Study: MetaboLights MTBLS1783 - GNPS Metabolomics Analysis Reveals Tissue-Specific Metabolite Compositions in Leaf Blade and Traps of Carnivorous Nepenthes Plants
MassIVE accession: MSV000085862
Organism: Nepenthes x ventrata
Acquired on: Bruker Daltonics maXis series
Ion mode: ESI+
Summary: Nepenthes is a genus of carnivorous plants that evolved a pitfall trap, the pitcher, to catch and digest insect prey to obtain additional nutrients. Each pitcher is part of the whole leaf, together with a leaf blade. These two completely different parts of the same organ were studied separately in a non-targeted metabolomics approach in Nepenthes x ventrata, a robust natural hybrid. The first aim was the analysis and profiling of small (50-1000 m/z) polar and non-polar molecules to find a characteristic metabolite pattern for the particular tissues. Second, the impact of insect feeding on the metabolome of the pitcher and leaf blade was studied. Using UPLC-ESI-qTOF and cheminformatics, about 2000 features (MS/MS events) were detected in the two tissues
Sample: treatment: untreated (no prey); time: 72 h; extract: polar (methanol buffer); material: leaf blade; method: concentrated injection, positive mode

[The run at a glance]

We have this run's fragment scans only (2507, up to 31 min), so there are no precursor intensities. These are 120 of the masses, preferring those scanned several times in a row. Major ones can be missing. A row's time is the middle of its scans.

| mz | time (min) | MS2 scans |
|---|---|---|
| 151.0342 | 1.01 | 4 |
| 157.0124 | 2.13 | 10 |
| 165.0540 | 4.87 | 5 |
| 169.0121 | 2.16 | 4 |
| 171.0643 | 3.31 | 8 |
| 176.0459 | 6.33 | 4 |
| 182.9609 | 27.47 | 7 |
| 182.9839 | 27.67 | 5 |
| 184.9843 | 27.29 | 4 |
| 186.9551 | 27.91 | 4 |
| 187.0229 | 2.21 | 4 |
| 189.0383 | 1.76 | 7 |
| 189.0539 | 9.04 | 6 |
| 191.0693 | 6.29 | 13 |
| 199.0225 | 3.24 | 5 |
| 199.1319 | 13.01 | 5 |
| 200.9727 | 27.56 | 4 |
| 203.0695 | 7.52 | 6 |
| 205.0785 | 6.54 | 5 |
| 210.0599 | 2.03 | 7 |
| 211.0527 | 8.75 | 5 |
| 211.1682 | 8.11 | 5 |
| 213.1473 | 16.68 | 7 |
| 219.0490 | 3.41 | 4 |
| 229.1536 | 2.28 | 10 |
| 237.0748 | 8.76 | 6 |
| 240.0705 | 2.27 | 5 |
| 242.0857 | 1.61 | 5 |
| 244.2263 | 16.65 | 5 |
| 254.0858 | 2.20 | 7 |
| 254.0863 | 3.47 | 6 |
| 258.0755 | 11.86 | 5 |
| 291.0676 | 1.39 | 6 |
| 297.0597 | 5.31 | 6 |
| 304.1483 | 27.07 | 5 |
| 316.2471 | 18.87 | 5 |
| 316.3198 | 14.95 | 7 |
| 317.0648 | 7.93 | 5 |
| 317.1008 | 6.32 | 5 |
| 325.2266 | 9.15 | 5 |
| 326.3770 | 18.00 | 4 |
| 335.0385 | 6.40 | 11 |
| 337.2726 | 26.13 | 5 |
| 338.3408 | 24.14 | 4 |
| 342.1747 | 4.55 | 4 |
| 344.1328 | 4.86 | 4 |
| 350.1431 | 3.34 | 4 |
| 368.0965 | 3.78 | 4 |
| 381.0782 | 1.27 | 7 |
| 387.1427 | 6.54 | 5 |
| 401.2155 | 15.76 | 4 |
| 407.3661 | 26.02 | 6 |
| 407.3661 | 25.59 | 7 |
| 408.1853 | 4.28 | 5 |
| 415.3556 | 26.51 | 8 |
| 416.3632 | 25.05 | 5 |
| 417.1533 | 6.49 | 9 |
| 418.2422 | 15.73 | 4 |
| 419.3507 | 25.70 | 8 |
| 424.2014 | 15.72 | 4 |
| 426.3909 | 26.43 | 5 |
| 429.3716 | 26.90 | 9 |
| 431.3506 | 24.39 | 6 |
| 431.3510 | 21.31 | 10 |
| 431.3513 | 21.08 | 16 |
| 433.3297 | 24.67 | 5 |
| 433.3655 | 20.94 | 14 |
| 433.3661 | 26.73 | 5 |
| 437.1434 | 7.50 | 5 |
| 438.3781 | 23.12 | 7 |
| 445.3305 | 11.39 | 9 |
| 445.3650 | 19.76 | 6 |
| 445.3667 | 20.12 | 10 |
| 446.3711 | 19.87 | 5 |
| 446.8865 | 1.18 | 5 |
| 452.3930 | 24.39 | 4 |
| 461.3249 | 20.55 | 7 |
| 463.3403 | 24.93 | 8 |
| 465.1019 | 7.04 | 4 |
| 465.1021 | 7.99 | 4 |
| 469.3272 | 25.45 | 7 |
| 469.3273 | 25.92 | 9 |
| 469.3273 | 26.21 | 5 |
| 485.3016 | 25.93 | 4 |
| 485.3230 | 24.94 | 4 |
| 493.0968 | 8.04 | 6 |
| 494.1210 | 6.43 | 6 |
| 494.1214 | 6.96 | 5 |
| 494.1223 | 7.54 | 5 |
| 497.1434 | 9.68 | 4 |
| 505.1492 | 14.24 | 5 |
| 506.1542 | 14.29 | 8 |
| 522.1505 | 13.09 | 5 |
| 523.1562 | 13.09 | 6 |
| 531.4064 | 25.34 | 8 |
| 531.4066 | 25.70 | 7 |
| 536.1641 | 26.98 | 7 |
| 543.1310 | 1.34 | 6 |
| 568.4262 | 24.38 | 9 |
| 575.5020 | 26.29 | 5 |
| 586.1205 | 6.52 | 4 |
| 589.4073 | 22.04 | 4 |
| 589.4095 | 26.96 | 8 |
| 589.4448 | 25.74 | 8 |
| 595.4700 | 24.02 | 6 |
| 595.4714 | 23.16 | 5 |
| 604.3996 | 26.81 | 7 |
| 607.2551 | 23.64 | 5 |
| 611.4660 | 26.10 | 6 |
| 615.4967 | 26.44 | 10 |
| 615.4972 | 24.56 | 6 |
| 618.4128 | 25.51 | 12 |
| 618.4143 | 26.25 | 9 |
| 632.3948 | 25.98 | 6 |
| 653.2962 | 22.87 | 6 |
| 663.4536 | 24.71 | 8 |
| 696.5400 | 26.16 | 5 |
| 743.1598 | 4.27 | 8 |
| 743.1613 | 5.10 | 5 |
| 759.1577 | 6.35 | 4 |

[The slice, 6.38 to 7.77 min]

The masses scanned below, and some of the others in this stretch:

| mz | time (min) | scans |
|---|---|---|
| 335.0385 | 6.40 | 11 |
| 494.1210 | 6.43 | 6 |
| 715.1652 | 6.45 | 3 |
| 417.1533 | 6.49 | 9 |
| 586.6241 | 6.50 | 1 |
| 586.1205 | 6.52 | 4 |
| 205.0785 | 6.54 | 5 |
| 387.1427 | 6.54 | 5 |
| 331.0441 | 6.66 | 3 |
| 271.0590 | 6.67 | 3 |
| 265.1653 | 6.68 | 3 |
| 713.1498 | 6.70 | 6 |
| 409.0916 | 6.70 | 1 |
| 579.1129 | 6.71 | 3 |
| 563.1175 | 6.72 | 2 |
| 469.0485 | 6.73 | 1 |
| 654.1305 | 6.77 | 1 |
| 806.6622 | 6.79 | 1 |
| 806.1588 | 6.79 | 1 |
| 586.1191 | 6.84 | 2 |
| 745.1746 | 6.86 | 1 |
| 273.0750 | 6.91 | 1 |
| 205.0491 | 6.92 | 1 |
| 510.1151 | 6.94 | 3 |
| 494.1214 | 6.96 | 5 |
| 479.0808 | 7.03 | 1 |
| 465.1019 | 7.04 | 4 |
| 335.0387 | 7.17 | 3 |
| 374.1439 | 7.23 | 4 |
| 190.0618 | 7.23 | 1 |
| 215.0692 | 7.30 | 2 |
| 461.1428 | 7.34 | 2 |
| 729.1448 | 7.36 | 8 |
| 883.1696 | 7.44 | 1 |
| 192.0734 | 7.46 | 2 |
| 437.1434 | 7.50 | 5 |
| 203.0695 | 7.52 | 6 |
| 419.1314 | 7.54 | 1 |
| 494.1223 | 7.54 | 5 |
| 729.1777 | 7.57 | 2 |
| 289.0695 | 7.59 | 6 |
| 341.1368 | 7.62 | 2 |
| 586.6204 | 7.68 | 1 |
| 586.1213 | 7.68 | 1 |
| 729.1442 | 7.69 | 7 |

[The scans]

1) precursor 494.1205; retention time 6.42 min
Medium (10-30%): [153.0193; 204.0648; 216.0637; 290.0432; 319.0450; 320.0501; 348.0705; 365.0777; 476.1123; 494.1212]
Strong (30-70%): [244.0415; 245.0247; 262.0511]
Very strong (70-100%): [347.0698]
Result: Best ion formula, uncertain: C21H24N3O9S+.
Assigned peaks:
  204.0648 = C11H10NO3+
  262.0511 = C13H12NO3S+
  290.0432 = C9H12N3O6S+
  319.0450 = C15H11O8+ loss of C6H13N3OS
  320.0501 = C13H10N3O7+ loss of C8H14O2S
  347.0698 = C16H15N2O5S+ loss of C5H9NO4
  365.0777 = C16H17N2O6S+ loss of C5H7NO3
  476.1123 = C21H22N3O8S+ loss of H2O
  494.1212 = C21H24N3O9S+ precursor
Ranked candidates for C21H23N3O9S [M+H]+:
  CC1=C(SCC(NC(=O)CCC(N)C(=O)O)C(=O)NCC(=O)O)C(=O)c2c(O)cccc2C1=O, p=0.21
  other, p=0.79

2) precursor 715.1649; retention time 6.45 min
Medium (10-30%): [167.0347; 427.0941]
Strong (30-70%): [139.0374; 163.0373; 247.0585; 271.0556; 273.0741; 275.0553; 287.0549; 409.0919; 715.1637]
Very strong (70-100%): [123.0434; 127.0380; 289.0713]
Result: Best ion formula, uncertain: C37H31O15+.
Assigned peaks:
  123.0434 = C7H7O2+
  127.0380 = C6H7O3+
  247.0585 = C13H11O5+
  273.0741 = C15H13O5+
  275.0553 = C14H11O6+
  287.0549 = C15H11O6+
  289.0713 = C15H13O6+
  409.0919 = C22H17O8+
  427.0941 = C29H15O4+
  715.1637 = C37H31O15+ precursor

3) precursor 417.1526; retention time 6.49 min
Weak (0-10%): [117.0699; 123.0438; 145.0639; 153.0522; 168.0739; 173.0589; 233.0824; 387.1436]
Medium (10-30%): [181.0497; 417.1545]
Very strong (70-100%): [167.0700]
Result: Ion formula C22H25O8+; adduct and structure open.
Assigned peaks:
  117.0699 = C9H9+
  123.0438 = C7H7O2+
  145.0639 = C10H9O+
  167.0700 = C9H11O3+
  173.0589 = C11H9O2+
  181.0497 = C9H9O4+
  387.1436 = C21H23O7+ loss of CH2O
  417.1545 = C22H25O8+ precursor
Ranked candidates for C22H26O9 [M+H-H2O]+:
  Ciwujiatone, COc1cc(C(=O)C2COC(c3cc(OC)c(O)c(OC)c3)C2CO)cc(OC)c1O, p=0.34
  other, p=0.66

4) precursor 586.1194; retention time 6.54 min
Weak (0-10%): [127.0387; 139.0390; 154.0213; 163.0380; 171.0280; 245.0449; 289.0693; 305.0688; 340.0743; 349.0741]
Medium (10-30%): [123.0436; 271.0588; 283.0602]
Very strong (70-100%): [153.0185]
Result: Best ion formula, uncertain: C24H28NO14S+. This scan alone may not settle the call.
Assigned peaks:
  123.0436 = C7H7O2+
  127.0387 = C6H7O3+
  139.0390 = C7H7O3+
  153.0185 = C7H5O4+
  163.0380 = C9H7O3+
  171.0280 = C7H7O5+
  245.0449 = C13H9O5+
  271.0588 = C15H11O5+
  283.0602 = C16H11O5+

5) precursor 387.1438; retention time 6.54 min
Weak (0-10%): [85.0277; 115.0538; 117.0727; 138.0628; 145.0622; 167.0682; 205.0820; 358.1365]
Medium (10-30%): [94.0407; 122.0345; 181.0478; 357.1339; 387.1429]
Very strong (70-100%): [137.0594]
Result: C21H23O7+; most likely C21H22O7 as [M+H]+. No structure assigned. This scan alone may not settle the call.
Assigned peaks:
  85.0277 = C4H5O2+
  94.0407 = C6H6O+•
  115.0538 = C9H7+
  137.0594 = C8H9O2+
  357.1339 = C20H21O6+ loss of CH2O
  387.1429 = C21H23O7+ precursor

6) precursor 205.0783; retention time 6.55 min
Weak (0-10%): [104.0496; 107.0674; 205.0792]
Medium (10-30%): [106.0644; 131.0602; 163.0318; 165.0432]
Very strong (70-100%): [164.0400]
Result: C11H13N2S+; most likely C11H12N2S as [M+H]+. No structure assigned.
Assigned peaks:
  104.0496 = C7H6N+ loss of C4H7NS
  106.0644 = C7H8N+ loss of C4H5NS
  131.0602 = C8H7N2+ loss of C3H6S
  163.0318 = C8H7N2S+ loss of C3H6
  164.0400 = C8H8N2S+•
  205.0792 = C11H13N2S+ precursor
Ranked candidates for C11H12N2S [M+H]+:
  6-methyl-2-prop-2-enylsulfanyl-1H-benzimidazole, C=CCSc1nc2ccc(C)cc2[nH]1, p=0.38
  4-methyl-2-prop-2-enylsulfanyl-1H-benzimidazole, C=CCSc1nc2c(C)cccc2[nH]1, p=0.04
  other, p=0.58

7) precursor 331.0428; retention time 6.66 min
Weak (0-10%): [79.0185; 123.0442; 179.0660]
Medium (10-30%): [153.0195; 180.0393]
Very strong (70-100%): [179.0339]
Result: Best ion formula, uncertain: C16H11O8+. This scan alone may not settle the call.
Assigned peaks:
  79.0185 = C5H3O+
  179.0339 = C9H7O4+ loss of C7H4O4

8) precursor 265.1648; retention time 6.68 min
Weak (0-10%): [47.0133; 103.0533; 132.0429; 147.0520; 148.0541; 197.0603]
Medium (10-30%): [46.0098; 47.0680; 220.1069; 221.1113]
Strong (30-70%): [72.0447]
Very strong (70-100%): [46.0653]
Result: [M+H]+ of C13H20N4O2; best candidate, uncertain: 3,3'-(4-Methylbenzene-1,3-diyl)bis(1,1-dimethylurea), Cc1ccc(NC(=O)N(C)C)cc1NC(=O)N(C)C. Likely class: Benzene and substituted derivatives.
Assigned peaks:
  46.0653 = C2H8N+
  47.0133 = CH3O2+
  72.0447 = C3H6NO+ loss of C10H15N3O
  103.0533 = C8H7+ loss of C5H14N4O2
  220.1069 = C11H14N3O2+ loss of C2H7N
Ranked candidates for C13H20N4O2 [M+H]+:
  3,3'-(4-Methylbenzene-1,3-diyl)bis(1,1-dimethylurea), Cc1ccc(NC(=O)N(C)C)cc1NC(=O)N(C)C, p=0.58
  Cc1c(NC(=O)N(C)C)cccc1NC(=O)N(C)C, p=0.19
  other, p=0.23

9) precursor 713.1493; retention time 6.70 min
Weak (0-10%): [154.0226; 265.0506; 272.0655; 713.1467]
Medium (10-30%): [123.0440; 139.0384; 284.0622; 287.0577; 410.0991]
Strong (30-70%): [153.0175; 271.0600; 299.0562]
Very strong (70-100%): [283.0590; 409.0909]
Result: C37H29O15+; most likely C37H28O15 as [M+H]+. No structure assigned.
Assigned peaks:
  123.0440 = C7H7O2+
  139.0384 = C7H7O3+
  153.0175 = C7H5O4+
  265.0506 = C16H9O4+
  271.0600 = C15H11O5+
  283.0590 = C16H11O5+
  299.0562 = C16H11O6+
  409.0909 = C22H17O8+
  410.0991 = C22H18O8+•
  713.1467 = C37H29O15+ precursor

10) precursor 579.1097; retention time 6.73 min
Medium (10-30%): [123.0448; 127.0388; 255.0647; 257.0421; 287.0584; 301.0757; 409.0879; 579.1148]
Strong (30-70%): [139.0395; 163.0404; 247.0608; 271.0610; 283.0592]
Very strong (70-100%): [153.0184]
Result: Fragments with one fitting formula: 139.0395 C7H7O3+, 123.0448 C7H7O2+.

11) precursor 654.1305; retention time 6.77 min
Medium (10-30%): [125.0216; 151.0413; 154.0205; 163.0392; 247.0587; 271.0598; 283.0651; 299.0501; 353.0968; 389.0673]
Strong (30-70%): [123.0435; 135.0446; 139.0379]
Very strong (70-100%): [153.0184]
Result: Best ion formula, uncertain: C27H28NO18+. This scan alone may not settle the call.
Assigned peaks:
  123.0435 = C7H7O2+
  135.0446 = C8H7O2+
  139.0379 = C7H7O3+
  153.0184 = C7H5O4+
  163.0392 = C9H7O3+
  247.0587 = C13H11O5+
  271.0598 = C15H11O5+
  283.0651 = C9H15O10+

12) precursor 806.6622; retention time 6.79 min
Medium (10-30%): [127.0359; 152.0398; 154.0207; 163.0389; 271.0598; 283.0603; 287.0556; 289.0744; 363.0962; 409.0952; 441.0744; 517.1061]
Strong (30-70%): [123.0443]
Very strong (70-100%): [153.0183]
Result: Fragments with one fitting formula: 123.0443 C7H7O2+.

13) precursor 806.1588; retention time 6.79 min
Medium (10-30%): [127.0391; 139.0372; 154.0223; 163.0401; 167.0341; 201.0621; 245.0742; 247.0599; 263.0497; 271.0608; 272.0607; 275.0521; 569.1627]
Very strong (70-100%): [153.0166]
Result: Fragments with one fitting formula: 127.0391 C6H7O3+.

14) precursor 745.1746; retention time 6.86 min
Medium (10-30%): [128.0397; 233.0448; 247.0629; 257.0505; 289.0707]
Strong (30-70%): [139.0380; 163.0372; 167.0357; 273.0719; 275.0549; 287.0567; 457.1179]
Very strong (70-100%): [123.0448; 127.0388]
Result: C38H33O16+; most likely C38H32O16 as [M+H]+. No structure assigned.

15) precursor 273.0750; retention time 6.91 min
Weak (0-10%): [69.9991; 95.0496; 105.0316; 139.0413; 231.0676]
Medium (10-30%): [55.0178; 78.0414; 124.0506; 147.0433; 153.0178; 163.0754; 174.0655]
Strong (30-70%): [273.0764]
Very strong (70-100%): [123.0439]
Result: Best ion formula, uncertain: C15H13O5+.
Assigned peaks:
  55.0178 = C3H3O+
  95.0496 = C6H7O+ loss of C9H6O4
  123.0439 = C7H7O2+ loss of C8H6O3
  147.0433 = C9H7O2+ loss of C6H6O3
  153.0178 = C7H5O4+ loss of C8H8O
  273.0764 = C15H13O5+ precursor

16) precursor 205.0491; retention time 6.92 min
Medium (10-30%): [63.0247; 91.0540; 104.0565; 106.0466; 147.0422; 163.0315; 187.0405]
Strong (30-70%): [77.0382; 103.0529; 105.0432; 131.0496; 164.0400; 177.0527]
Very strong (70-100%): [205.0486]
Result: Best ion formula, uncertain: C11H9O4+.

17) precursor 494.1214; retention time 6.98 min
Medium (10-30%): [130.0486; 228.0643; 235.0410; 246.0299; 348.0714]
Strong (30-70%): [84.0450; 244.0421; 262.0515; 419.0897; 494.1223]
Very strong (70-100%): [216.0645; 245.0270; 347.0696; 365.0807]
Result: C21H24N3O9S+; most likely C21H23N3O9S as [M+H]+. No structure assigned. Likely class: Carboxylic acids and derivatives.
Assigned peaks:
  84.0450 = C4H6NO+
  130.0486 = C5H8NO3+
  235.0410 = C12H11O3S+
  245.0270 = C13H9O3S+
  262.0515 = C13H12NO3S+
  347.0696 = C16H15N2O5S+ loss of C5H9NO4
  365.0807 = C16H17N2O6S+ loss of C5H7NO3
  419.0897 = C19H19N2O7S+ loss of C2H5NO2
  494.1223 = C21H24N3O9S+ precursor
Ranked candidates for C21H23N3O9S [M+H]+:
  CC1=C(SCC(NC(=O)CCC(N)C(=O)O)C(=O)NCC(=O)O)C(=O)c2c(O)cccc2C1=O, p=0.50
  other, p=0.50

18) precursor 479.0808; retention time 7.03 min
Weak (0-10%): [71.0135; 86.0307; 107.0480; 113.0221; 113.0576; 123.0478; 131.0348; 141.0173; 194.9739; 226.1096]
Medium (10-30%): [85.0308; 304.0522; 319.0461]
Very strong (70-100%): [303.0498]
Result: Tentatively Quercetin-3-O-glucuronide, O=C(O)C1OC(Oc2c(-c3ccc(O)c(O)c3)oc3cc(O)cc(O)c3c2=O)C(O)C(O)C1O or a related isomer (C21H18O13, [M+H]+). Likely class: Flavonoids. This scan alone may not settle the call.
Assigned peaks:
  71.0135 = C3H3O2+
  107.0480 = C7H7O+
  113.0221 = C5H5O3+
  141.0173 = C6H5O4+
  303.0498 = C15H11O7+ loss of C6H8O6
  319.0461 = C15H11O8+ loss of C6H8O5

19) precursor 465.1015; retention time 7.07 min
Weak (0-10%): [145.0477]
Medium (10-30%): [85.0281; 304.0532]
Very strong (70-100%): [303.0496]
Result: [M+H]+, C21H20O12, O=c1c(OC2OC(CO)C(O)C(O)C2O)c(-c2ccc(O)c(O)c2)oc2cc(O)cc(O)c12, Hyperoside [level 2] Could also be Isoquercitroside (O=c1c(OC2OC(C(O)CO)C(O)C2O)c(-c2ccc(O)c(O)c2)oc2cc(O)cc(O)c12). Compound class: Phenylpropanoids and polyketides > Flavonoids.
Assigned peaks:
  85.0281 = C4H5O2+
  303.0496 = C15H11O7+ loss of C6H10O5

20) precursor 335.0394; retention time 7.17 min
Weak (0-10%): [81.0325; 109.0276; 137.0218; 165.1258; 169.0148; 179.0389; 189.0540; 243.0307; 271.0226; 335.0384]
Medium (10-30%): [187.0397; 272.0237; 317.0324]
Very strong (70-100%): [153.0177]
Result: Best ion formula, uncertain: C15H11O9+.
Assigned peaks:
  81.0325 = C5H5O+
  109.0276 = C6H5O2+
  153.0177 = C7H5O4+ loss of C8H6O5
  187.0397 = C11H7O3+ loss of C4H4O6
  189.0540 = C11H9O3+ loss of C4H2O6
  335.0384 = C15H11O9+ precursor

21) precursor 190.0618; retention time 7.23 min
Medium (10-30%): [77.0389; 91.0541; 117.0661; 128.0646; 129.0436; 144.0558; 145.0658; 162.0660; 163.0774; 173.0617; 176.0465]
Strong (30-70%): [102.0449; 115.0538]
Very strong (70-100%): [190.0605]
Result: Precursor loses CH2O2 to 144.0558. Fragments with one fitting formula: 129.0436 C8H5N2+, 115.0538 C9H7+, 91.0541 C7H7+, 77.0389 C6H5+. Commonly read as 91.0541 (benzyl or tropylium), though other structures fit.

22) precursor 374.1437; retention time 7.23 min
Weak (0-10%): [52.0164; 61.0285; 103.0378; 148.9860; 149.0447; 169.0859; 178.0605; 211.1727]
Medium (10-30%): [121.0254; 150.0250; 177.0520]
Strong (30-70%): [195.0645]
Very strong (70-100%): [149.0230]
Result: C16H24NO9+; most likely C16H20O9 as [M+NH4]+. No structure assigned. Likely class: Organooxygen compounds.
Assigned peaks:
  61.0285 = C2H5O2+
  103.0378 = C4H7O3+
  149.0230 = C8H5O3+
  149.0447 = C5H9O5+
  169.0859 = C9H13O3+
  195.0645 = C10H11O4+ loss of C6H13NO5
Ranked candidates for C16H20O9 [M+NH4]+:
  CCOC(=O)c1ccccc1C(=O)OC1OC(CO)C(O)C(O)C1O (in silico), p=0.17
  other, p=0.83

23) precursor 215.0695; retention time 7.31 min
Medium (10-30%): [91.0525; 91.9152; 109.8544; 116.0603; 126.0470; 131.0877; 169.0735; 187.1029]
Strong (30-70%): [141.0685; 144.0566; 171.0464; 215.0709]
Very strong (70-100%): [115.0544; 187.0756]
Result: C13H11O3+; most likely C13H10O3 as [M+H]+. No structure assigned.
Assigned peaks:
  115.0544 = C9H7+ loss of C4H4O3
  126.0470 = C10H6+•
  144.0566 = C10H8O+•
  187.0756 = C12H11O2+ loss of CO
  215.0709 = C13H11O3+ precursor
Ranked candidates for C13H10O3 [M+H]+:
  4,5'-Dimethylangelicin, Cc1cc2c(ccc3c(C)cc(=O)oc32)o1, p=0.10
  4-(2-methyl-6-oxopyran-4-yl)benzaldehyde, Cc1cc(-c2ccc(C=O)cc2)cc(=O)o1, p=0.03
  other, p=0.87

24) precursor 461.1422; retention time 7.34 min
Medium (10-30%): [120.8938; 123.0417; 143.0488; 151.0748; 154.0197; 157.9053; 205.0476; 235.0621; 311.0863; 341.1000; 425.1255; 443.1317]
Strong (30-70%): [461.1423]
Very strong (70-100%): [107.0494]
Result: Best ion formula, uncertain: C23H25O10+.
Assigned peaks:
  107.0494 = C7H7O+
  143.0488 = C10H7O+
  151.0748 = C9H11O2+
  341.1000 = C19H17O6+ loss of C4H8O4
  443.1317 = C23H23O9+ loss of H2O
  461.1423 = C23H25O10+ precursor

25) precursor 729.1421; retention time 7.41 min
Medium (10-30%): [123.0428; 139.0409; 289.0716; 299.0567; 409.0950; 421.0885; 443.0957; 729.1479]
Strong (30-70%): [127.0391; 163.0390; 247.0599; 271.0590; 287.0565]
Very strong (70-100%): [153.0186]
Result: C37H29O16+; most likely C37H28O16 as [M+H]+. No structure assigned.
Assigned peaks:
  123.0428 = C7H7O2+
  127.0391 = C6H7O3+
  153.0186 = C7H5O4+
  163.0390 = C9H7O3+
  247.0599 = C13H11O5+
  271.0590 = C15H11O5+
  289.0716 = C15H13O6+
  421.0885 = C23H17O8+
  443.0957 = C22H19O10+
  729.1479 = C37H29O16+ precursor

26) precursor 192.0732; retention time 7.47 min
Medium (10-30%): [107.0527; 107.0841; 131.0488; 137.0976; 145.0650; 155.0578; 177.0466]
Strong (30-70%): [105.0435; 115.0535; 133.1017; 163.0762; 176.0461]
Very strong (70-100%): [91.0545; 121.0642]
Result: Best ion formula, uncertain: C11H11O3+. The selected precursor is its M+1 isotope peak.

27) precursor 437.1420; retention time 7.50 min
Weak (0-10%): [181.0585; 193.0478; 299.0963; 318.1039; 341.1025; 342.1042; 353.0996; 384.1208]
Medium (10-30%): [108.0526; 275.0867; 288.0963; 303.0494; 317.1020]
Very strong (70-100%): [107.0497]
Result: Tentatively Phloridzin, O=C(CCc1ccc(O)cc1)c1c(O)cc(O)cc1OC1OC(CO)C(O)C(O)C1O or a related isomer (C21H24O10, [M+H]+). Likely class: Flavonoids.
Assigned peaks:
  107.0497 = C7H7O+
  299.0963 = C10H19O10+ loss of C11H6
  303.0494 = C15H11O7+ loss of C6H14O3
  317.1020 = C17H17O6+ loss of C4H8O4
  341.1025 = C19H17O6+
  353.0996 = C20H17O6+
Ranked candidates for C21H24O10 [M+H]+:
  Phloridzin, O=C(CCc1ccc(O)cc1)c1c(O)cc(O)cc1OC1OC(CO)C(O)C(O)C1O, p=0.35
  Nothofagin, O=C(CCc1ccc(O)cc1)c1c(O)cc(O)c(C2OC(CO)C(O)C(O)C2O)c1O, p=0.09
  O=C(CCc1ccc(O)cc1)c1c(O)cc(O)cc1OC1OC(O)C(O)C(CO)C1O, p=0.09
  O=C(CCc1ccc(OC2OC(CO)C(O)C(O)C2O)cc1)c1c(O)cc(O)cc1O, p=0.04
  Trilobatin, O=C(CCc1ccc(O)cc1)c1c(O)cc(OC2OC(CO)C(O)C(O)C2O)cc1O, p=0.04
  other, p=0.39

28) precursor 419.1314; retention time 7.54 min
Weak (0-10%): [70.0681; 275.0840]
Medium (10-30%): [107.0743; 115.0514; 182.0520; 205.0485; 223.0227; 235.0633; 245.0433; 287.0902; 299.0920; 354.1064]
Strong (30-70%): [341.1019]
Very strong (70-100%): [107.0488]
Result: Elutes with scan 27, and the two masses fit one molecule, C21H24O10, as [M+H]+ there and [M+H-H2O]+ here. The ion is then C21H23O9+.
Assigned peaks:
  107.0488 = C7H7O+
  205.0485 = C11H9O4+
  223.0227 = C10H7O6+ loss of C11H16O3
  245.0433 = C13H9O5+ loss of C8H14O4
  287.0902 = C16H15O5+ loss of C5H8O4
  299.0920 = C17H15O5+ loss of C4H8O4
  341.1019 = C19H17O6+ loss of C2H6O3
Ranked candidates for C21H24O10 [M+H-H2O]+:
  Phloridzin, O=C(CCc1ccc(O)cc1)c1c(O)cc(O)cc1OC1OC(CO)C(O)C(O)C1O, p=0.26
  Nothofagin, O=C(CCc1ccc(O)cc1)c1c(O)cc(O)c(C2OC(CO)C(O)C(O)C2O)c1O, p=0.08
  Trilobatin, O=C(CCc1ccc(O)cc1)c1c(O)cc(OC2OC(CO)C(O)C(O)C2O)cc1O, p=0.04
  other, p=0.62

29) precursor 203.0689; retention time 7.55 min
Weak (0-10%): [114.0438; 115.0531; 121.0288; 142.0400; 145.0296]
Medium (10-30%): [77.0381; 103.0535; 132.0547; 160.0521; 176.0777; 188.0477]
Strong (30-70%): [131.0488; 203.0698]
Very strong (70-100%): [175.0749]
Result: Ion formula C12H11O3+; adduct and structure open.
Assigned peaks:
  77.0381 = C6H5+ loss of C6H6O3
  103.0535 = C8H7+ loss of C4H4O3
  115.0531 = C9H7+ loss of C3H4O3
  121.0288 = C7H5O2+ loss of C5H6O
  131.0488 = C9H7O+ loss of C3H4O2
  160.0521 = C10H8O2+•
  175.0749 = C11H11O2+ loss of CO
  203.0698 = C12H11O3+ precursor

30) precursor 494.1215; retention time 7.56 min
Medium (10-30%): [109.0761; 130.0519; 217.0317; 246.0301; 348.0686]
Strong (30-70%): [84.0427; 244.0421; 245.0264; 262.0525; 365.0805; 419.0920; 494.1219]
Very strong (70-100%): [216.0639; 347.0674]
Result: Best ion formula, uncertain: C21H24N3O9S+.
Assigned peaks:
  109.0761 = C6H9N2+
  130.0519 = C8H6N2+•
  217.0317 = C12H9O2S+
  245.0264 = C13H9O3S+
  262.0525 = C13H12NO3S+
  365.0805 = C16H17N2O6S+ loss of C5H7NO3
  419.0920 = C19H19N2O7S+ loss of C2H5NO2
  494.1219 = C21H24N3O9S+ precursor
Ranked candidates for C21H23N3O9S [M+H]+:
  CC1=C(SCC(NC(=O)CCC(N)C(=O)O)C(=O)NCC(=O)O)C(=O)c2c(O)cccc2C1=O, p=0.12
  other, p=0.88

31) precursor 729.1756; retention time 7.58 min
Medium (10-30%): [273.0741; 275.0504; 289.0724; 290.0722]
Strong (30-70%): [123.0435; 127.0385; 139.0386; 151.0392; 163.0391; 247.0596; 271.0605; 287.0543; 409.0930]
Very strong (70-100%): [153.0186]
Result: C38H33O15+; most likely C38H32O15 as [M+H]+. No structure assigned. Likely class: Flavonoids.
Assigned peaks:
  123.0435 = C7H7O2+
  127.0385 = C6H7O3+
  139.0386 = C7H7O3+
  151.0392 = C8H7O3+
  153.0186 = C7H5O4+
  163.0391 = C9H7O3+
  247.0596 = C13H11O5+
  271.0605 = C15H11O5+
  273.0741 = C15H13O5+
  287.0543 = C15H11O6+
  409.0930 = C22H17O8+

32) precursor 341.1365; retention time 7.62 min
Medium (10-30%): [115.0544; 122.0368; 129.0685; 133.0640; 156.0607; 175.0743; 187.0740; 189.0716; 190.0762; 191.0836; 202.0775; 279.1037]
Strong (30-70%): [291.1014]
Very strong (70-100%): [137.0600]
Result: Ion formula C20H21O5+; adduct and structure open.
Assigned peaks:
  115.0544 = C9H7+
  122.0368 = C7H6O2+•
  133.0640 = C9H9O+
  137.0600 = C8H9O2+
  175.0743 = C11H11O2+ loss of C9H10O3
  187.0740 = C12H11O2+ loss of C8H10O3
  190.0762 = C15H10+•
  202.0775 = C16H10+•
  291.1014 = C19H15O3+
Ranked candidates for C20H22O6 [M+H-H2O]+:
  Deoxypumilin, C=C1C(=O)OC2C3C(C)=CC(=O)C3=C(C)C(OC(=O)C(C)=CC)C(O)C12, p=0.14
  other, p=0.86

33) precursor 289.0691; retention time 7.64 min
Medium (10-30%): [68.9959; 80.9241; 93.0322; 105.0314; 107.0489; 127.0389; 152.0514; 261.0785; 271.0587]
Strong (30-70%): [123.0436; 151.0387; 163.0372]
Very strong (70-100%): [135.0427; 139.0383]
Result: Ion formula C15H13O6+; adduct and structure open. This scan alone may not settle the call.

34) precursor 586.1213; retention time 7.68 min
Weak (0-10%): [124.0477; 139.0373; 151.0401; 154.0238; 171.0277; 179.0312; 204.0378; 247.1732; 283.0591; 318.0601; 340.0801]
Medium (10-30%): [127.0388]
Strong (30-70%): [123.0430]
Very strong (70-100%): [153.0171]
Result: Best ion formula, uncertain: C24H28NO14S+. This scan alone may not settle the call.
Assigned peaks:
  123.0430 = C7H7O2+
  127.0388 = C6H7O3+
  153.0171 = C7H5O4+
  171.0277 = C7H7O5+
  283.0591 = C16H11O5+
  318.0601 = C15H12NO7+

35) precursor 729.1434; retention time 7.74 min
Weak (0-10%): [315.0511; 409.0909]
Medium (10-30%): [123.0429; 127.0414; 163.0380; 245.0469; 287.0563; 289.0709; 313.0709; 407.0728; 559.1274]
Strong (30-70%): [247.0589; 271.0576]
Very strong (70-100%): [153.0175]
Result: C37H29O16+; most likely C37H28O16 as [M+H]+. No structure assigned.
Assigned peaks:
  123.0429 = C7H7O2+
  153.0175 = C7H5O4+
  163.0380 = C9H7O3+
  247.0589 = C13H11O5+
  289.0709 = C15H13O6+
  313.0709 = C17H13O6+
  315.0511 = C16H11O7+
  407.0728 = C22H15O8+
  409.0909 = C22H17O8+

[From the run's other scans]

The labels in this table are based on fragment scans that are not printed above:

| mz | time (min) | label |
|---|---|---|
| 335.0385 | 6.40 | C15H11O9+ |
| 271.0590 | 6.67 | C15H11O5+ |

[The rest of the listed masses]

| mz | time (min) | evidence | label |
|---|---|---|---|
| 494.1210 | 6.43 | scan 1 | tentatively C21H24N3O9S+ |
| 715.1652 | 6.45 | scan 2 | tentatively C37H31O15+ |
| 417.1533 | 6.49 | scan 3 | C22H25O8+ |
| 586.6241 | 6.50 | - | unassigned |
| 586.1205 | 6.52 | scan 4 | tentatively C24H28NO14S+ |
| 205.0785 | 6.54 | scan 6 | probably C11H12N2S [M+H]+ |
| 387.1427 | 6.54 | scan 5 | probably C21H22O7 [M+H]+ |
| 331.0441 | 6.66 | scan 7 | tentatively C16H11O8+ |
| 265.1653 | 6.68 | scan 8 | tentatively 3,3'-(4-Methylbenzene-1,3-diyl)bis(1,1-dimethylurea), C13H20N4O2 [M+H]+ |
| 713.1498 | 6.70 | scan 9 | probably C37H28O15 [M+H]+ |
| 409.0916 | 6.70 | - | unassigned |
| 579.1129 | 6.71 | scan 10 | unassigned |
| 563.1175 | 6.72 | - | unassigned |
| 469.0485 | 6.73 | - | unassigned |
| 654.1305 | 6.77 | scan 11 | tentatively C27H28NO18+ |
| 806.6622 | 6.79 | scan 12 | unassigned |
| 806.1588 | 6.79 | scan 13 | unassigned |
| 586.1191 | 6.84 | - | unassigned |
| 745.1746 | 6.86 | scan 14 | probably C38H32O16 [M+H]+ |
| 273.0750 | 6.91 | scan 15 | tentatively C15H13O5+ |
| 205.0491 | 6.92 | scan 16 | tentatively C11H9O4+ |
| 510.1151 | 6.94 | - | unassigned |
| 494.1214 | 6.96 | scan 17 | probably C21H23N3O9S [M+H]+ |
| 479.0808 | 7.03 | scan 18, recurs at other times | tentatively Quercetin-3-O-glucuronide or an isomer, C21H18O13 [M+H]+ (perhaps background, or a peak's tail) |
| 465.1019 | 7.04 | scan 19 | putatively Hyperoside or an isomer, C21H20O12 [M+H]+ |
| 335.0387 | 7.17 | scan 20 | tentatively C15H11O9+ |
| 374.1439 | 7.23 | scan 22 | probably C16H20O9 [M+NH4]+ |
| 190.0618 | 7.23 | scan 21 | unassigned |
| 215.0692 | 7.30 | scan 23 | probably C13H10O3 [M+H]+ |
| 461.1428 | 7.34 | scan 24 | tentatively C23H25O10+ |
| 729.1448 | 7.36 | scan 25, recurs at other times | probably C37H28O16 [M+H]+ (perhaps background, or a peak's tail) |
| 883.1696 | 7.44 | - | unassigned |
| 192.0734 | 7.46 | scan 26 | perhaps an isotope peak of C11H11O3+ |
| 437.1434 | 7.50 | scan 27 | tentatively Phloridzin or an isomer, C21H24O10 [M+H]+ |
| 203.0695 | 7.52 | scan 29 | C12H11O3+ |
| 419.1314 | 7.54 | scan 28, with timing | probably [M+H-H2O]+ of the molecule that gives 437.1434 (tentatively Phloridzin or an isomer) |
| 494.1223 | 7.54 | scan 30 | tentatively C21H24N3O9S+ |
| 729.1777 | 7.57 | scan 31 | probably C38H32O15 [M+H]+ |
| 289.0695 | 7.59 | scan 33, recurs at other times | probably C15H13O6+ (perhaps background, or a peak's tail) |
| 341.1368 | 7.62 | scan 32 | C20H21O5+ |
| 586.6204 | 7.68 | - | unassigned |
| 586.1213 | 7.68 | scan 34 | tentatively C24H28NO14S+ |
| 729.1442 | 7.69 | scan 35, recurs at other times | probably C37H28O16 [M+H]+ (perhaps background, or a peak's tail) |

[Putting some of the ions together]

- At 7.50 min, 2 masses probably come from one molecule, tentatively Phloridzin or an isomer (C21H24O10): 437.1434 [M+H]+ and 419.1314 [M+H-H2O]+.